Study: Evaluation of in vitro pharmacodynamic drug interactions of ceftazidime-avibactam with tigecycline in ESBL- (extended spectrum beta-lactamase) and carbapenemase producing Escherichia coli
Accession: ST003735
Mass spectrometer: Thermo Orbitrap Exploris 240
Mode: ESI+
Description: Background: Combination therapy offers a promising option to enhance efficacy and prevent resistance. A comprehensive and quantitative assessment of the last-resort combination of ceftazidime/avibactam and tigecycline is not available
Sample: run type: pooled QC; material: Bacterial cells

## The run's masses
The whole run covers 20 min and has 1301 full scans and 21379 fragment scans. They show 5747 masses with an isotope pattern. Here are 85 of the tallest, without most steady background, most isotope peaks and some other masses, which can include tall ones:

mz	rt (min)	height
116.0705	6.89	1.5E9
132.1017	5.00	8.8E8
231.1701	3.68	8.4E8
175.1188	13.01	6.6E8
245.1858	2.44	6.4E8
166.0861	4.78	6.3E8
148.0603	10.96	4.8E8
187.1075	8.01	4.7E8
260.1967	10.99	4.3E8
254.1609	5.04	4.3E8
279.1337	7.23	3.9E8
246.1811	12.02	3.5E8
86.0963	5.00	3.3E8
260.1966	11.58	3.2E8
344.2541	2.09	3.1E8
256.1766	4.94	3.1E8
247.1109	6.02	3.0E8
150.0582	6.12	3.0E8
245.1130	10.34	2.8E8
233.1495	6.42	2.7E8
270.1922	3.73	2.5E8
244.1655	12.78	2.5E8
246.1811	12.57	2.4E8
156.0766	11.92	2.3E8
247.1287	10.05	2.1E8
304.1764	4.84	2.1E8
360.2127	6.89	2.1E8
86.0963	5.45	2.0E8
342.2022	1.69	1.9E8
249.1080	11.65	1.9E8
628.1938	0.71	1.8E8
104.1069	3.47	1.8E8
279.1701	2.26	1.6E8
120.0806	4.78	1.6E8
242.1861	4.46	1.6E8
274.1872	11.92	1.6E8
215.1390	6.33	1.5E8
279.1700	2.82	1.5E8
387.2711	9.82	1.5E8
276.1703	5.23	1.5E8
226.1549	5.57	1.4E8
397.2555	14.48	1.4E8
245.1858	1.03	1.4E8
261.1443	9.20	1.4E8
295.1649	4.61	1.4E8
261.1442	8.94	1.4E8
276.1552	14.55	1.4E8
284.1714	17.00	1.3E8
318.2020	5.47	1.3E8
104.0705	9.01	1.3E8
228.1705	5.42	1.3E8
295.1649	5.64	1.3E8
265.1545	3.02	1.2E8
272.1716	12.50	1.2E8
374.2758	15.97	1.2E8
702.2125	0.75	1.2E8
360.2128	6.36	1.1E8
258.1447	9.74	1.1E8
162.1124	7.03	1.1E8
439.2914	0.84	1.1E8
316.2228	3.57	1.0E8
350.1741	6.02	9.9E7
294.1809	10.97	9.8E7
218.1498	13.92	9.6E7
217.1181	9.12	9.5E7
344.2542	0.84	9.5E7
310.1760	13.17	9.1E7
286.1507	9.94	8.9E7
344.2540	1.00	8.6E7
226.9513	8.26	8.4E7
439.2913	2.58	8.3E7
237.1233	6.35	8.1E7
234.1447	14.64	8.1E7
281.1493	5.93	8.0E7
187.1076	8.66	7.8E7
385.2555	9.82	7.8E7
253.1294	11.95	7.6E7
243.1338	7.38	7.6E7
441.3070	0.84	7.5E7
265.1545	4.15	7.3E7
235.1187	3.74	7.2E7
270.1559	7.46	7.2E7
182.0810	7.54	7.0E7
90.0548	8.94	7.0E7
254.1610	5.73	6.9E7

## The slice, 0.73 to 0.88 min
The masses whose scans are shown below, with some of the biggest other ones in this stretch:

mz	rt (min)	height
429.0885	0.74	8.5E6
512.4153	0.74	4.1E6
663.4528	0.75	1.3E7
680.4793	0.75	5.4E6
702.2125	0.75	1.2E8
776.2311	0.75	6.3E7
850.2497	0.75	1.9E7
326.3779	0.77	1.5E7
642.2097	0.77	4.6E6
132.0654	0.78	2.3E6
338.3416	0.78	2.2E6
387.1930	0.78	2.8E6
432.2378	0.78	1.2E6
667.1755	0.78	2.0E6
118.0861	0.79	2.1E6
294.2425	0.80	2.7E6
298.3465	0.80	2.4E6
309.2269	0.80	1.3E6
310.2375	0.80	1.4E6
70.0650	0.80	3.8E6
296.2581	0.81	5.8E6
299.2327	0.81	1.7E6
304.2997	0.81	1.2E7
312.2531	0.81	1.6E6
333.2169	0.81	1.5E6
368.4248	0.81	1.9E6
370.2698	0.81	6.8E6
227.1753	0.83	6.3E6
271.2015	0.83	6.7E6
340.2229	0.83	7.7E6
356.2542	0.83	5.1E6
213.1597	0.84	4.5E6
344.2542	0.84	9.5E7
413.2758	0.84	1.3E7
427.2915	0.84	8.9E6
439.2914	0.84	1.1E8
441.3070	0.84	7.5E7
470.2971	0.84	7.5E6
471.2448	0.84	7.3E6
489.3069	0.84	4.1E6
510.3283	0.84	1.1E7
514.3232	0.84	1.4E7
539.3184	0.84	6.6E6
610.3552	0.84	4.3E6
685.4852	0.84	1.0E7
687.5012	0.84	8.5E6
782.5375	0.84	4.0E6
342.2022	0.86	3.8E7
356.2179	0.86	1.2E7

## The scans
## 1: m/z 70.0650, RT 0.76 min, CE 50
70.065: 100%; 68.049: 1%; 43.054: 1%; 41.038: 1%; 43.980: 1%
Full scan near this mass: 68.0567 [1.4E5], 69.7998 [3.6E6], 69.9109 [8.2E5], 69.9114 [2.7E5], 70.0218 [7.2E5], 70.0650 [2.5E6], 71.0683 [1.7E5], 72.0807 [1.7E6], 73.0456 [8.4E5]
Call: Mass differences fit HCN to 43.054. Composition C4H8N+; not identified further. Possibly formed in the source. Estimated probability 0.99. The spectrum may be mixed.

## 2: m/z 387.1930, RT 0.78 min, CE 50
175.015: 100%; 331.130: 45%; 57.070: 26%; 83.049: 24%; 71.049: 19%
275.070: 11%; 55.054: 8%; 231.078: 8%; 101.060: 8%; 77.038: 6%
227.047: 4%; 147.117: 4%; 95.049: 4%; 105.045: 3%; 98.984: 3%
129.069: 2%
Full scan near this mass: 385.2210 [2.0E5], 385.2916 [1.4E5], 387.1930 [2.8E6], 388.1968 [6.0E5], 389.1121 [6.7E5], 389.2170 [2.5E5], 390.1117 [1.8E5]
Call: Mass differences fit C4H8 to 331.130. Best ion formula, uncertain: C21H27N2O5+.

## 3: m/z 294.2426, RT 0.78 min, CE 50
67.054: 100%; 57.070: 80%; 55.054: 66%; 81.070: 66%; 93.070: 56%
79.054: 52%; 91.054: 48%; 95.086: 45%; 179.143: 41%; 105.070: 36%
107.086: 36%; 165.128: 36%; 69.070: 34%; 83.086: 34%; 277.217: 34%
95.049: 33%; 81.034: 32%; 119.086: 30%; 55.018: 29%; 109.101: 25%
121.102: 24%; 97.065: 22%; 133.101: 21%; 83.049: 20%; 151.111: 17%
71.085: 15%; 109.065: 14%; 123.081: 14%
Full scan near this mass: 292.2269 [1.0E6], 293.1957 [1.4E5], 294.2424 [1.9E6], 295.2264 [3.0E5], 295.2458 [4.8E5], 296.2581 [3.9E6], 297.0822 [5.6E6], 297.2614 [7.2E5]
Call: Composition C18H32NO2+; not identified further. Estimated probability 0.99.

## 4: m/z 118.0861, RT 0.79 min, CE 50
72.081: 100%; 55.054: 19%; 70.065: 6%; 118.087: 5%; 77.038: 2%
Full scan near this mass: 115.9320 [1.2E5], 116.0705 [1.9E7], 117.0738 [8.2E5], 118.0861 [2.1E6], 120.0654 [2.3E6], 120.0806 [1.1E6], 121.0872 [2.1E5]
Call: Composition C5H12NO2+; not identified further. Estimated probability 1.00. Class: Carboxylic acids and derivatives.

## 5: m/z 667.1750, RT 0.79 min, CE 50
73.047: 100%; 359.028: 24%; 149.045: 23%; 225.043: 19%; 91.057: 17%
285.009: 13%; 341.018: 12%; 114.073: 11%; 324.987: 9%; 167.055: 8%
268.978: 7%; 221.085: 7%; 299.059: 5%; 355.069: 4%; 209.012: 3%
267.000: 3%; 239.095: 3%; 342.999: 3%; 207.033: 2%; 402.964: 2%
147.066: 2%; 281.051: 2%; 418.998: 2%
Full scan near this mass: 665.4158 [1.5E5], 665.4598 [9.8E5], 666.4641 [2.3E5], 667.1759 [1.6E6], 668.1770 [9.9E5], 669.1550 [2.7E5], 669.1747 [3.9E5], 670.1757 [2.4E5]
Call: Reads as siloxane background ion. Estimated probability 0.95.

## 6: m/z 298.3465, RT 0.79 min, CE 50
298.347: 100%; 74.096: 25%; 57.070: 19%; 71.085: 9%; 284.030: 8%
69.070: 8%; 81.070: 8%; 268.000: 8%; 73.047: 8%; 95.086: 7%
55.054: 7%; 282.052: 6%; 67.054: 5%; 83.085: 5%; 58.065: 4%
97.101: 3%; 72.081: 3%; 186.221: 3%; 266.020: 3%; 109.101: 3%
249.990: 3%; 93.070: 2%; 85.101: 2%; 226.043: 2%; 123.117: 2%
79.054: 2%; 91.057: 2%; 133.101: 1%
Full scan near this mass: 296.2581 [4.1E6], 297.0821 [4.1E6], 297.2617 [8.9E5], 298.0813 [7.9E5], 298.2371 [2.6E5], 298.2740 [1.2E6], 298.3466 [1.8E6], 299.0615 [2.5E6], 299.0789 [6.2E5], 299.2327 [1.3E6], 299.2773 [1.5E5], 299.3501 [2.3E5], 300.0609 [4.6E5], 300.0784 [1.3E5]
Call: Composition C20H44N+; not identified further. Estimated probability 1.00.
Chance of each structure for C20H44N [M]+:
  Ethyl-hexadecyl-dimethylammonium, CCCCCCCCCCCCCCCC[N+](C)(C)CC 0.15
  none of these 0.85

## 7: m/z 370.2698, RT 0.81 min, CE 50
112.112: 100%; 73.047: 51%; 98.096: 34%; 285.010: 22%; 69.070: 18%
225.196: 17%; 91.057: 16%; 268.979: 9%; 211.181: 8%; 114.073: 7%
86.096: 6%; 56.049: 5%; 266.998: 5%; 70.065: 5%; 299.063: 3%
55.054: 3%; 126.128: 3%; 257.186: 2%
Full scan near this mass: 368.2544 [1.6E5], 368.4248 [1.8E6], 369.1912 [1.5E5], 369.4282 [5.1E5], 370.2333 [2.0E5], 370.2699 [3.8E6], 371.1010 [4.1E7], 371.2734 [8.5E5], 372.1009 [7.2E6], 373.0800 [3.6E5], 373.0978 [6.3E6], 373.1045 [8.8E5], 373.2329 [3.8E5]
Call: C19H36N3O4+; most likely C19H35N3O4 as [M+H]+. No structure assigned. A better scan would help confirm this. Estimated probability 0.83.

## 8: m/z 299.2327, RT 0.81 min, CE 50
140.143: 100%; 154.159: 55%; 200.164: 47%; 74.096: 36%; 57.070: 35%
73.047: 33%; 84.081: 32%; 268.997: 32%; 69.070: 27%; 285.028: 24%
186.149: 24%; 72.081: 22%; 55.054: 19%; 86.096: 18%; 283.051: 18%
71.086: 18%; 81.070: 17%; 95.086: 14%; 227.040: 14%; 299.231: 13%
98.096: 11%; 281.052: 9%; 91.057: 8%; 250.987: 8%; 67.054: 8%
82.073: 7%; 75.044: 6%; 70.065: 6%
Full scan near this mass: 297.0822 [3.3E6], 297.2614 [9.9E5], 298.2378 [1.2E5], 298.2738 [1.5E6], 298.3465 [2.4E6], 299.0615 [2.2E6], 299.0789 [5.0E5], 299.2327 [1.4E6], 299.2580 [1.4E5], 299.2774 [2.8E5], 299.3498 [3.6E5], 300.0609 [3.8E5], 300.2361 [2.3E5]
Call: Composition C16H31N2O3+; not identified further. Estimated probability 0.99.

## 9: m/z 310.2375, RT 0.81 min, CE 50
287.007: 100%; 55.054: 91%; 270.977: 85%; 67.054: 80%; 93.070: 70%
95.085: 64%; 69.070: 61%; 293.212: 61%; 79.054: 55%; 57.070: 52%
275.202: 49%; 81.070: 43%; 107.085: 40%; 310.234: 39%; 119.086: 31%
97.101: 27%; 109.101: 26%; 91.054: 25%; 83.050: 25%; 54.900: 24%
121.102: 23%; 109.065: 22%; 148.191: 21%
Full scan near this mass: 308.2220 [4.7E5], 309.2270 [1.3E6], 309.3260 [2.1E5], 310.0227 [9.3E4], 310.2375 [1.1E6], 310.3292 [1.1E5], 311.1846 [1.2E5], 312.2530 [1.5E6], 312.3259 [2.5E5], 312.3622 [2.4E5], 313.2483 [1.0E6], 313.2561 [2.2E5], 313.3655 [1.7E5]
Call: C18H32NO3+; most likely C18H28O3 as [M+NH4]+. No structure assigned. Estimated probability 0.85.

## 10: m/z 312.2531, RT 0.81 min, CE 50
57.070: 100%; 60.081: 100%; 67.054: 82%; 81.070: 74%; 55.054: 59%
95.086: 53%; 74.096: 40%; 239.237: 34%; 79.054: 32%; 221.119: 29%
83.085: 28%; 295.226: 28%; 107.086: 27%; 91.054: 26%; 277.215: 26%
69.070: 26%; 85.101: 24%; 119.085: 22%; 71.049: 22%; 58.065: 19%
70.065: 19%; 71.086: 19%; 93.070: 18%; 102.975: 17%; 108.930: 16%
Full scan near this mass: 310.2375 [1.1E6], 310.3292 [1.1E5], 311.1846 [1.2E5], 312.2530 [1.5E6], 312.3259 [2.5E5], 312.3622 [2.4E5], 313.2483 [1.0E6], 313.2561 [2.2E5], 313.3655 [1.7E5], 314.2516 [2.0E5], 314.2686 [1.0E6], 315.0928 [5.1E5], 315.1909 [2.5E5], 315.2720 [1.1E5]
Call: Composition C18H34NO3+; not identified further. Estimated probability 1.00.

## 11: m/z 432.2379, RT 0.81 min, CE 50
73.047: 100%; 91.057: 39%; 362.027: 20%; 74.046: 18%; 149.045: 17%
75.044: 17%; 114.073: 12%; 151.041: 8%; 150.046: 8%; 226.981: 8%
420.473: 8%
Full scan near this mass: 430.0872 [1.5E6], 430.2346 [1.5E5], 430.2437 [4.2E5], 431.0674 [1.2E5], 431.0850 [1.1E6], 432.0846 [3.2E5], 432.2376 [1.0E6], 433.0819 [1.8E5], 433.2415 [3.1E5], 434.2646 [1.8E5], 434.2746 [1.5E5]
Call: Reads as siloxane background ion. Estimated probability 0.95.

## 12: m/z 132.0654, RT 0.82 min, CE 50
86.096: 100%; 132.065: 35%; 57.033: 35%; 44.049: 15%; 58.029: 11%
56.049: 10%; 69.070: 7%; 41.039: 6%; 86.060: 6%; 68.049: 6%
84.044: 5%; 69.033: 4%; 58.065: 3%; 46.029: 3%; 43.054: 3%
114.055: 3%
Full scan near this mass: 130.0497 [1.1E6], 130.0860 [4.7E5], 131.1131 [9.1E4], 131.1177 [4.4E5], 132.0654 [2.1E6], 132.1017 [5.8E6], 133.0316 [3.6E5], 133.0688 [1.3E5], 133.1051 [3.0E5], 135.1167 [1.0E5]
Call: Mass differences fit C2H5NO2 to 57.033. Composition C5H10NO3+; not identified further. Some main peaks are unassigned, so the spectrum may be mixed. The spectrum may be mixed.

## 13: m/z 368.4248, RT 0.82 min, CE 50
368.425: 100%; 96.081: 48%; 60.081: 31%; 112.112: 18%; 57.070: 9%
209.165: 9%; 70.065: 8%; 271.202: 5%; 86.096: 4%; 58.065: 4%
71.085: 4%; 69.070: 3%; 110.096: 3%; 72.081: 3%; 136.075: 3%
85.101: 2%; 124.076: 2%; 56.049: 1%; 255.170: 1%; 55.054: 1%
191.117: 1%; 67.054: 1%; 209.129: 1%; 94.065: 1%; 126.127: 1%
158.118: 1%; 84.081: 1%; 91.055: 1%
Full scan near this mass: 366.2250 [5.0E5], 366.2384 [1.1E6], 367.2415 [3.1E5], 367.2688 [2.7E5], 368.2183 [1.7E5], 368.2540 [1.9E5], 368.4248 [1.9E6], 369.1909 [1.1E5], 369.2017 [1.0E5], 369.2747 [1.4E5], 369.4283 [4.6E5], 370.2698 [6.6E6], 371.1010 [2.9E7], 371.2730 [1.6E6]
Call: Best ion formula, uncertain: C25H54N+.

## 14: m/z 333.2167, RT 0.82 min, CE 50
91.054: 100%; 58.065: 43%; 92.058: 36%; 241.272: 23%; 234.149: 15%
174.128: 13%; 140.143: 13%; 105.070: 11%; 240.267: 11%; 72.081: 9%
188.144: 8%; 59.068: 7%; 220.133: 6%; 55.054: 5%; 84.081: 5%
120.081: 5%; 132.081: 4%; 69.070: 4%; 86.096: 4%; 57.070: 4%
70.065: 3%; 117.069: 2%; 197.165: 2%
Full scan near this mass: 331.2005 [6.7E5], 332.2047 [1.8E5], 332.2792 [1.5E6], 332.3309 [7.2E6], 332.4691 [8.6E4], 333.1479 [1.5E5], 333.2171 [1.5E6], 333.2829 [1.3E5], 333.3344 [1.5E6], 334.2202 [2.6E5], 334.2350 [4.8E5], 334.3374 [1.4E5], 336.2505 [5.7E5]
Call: Best ion formula, uncertain: C19H29N2O3+. Estimated probability 0.76. The spectrum may be mixed.

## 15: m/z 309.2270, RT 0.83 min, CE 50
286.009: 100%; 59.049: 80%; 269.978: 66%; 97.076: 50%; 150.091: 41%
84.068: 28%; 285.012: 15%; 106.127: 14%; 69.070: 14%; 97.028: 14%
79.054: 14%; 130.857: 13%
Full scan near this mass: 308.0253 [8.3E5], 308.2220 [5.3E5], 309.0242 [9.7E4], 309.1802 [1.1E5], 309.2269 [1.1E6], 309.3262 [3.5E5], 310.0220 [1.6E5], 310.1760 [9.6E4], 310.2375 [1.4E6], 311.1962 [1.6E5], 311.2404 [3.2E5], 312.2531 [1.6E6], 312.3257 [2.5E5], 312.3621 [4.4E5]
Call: Best ion formula, uncertain: C15H33O6+. A better scan would help confirm this.

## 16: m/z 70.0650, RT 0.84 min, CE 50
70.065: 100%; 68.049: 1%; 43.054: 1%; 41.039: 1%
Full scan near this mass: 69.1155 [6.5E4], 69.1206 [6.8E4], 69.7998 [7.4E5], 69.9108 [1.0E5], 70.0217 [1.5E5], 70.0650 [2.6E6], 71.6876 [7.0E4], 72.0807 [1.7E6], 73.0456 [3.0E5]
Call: Mass differences fit HCN to 43.054. Composition C4H8N+; not identified further. Possibly formed in the source. Estimated probability 0.99.

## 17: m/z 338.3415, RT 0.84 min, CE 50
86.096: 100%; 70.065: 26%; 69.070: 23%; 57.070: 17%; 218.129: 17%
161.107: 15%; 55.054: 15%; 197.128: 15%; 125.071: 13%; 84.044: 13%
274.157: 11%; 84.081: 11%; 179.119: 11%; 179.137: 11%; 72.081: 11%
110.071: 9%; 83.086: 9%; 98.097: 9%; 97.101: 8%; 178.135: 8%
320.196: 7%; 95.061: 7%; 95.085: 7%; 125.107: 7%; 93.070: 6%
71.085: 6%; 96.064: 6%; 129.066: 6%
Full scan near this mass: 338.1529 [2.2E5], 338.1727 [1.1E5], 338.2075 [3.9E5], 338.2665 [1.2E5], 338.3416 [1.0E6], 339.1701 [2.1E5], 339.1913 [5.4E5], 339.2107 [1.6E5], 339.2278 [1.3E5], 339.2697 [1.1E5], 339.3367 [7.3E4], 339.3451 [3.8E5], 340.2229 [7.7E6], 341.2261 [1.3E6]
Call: C22H44NO+; most likely C22H43NO as [M+H]+. No structure assigned. Estimated probability 0.83.

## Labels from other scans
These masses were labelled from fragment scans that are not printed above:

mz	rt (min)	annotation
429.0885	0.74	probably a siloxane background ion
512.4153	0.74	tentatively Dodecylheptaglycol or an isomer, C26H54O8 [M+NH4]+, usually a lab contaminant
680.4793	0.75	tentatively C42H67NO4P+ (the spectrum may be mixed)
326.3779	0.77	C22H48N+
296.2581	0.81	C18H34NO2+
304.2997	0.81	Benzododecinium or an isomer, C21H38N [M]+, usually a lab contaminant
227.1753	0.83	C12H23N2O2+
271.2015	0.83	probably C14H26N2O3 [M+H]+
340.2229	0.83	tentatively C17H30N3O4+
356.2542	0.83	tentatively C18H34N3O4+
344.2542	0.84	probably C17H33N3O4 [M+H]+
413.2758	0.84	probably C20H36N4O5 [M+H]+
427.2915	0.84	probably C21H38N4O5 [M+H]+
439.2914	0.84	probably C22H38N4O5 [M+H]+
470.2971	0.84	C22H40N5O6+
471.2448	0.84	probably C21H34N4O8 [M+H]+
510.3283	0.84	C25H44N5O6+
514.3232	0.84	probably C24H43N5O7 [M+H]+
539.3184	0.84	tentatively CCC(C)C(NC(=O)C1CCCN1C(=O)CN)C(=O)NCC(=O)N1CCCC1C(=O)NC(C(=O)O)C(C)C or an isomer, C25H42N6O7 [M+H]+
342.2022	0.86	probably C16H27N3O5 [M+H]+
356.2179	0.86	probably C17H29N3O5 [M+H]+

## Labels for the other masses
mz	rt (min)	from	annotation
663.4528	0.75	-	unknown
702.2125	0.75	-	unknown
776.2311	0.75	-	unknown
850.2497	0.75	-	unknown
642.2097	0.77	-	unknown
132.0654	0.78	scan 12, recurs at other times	probably C5H10NO3+ (the spectrum may be mixed) (perhaps background, or a peak's tail)
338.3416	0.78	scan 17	probably C22H43NO [M+H]+
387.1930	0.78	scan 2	tentatively C21H27N2O5+
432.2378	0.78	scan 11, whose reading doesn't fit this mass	unknown
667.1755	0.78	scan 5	probably a siloxane background ion
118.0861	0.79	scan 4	C5H12NO2+
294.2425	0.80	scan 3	C18H32NO2+
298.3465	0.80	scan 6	C20H44N+
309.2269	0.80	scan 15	tentatively C15H33O6+
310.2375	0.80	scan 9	probably C18H28O3 [M+NH4]+
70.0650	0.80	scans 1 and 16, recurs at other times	C4H8N+ (the spectrum may be mixed) (perhaps background, or a peak's tail)
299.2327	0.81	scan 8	C16H31N2O3+
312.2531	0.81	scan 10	C18H34NO3+
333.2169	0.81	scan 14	tentatively C19H29N2O3+ (the spectrum may be mixed)
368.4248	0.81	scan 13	tentatively C25H54N+
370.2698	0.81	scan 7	probably C19H35N3O4 [M+H]+
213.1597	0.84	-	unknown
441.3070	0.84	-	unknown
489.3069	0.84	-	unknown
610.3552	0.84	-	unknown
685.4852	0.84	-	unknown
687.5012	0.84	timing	probably [2M+H]+ of the molecule that gives 344.2542 (C17H33N3O4)
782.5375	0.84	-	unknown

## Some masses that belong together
- At 0.84 min, 2 masses probably come from one molecule, C17H33N3O4: 344.2542 [M+H]+ and 687.5012 [2M+H]+.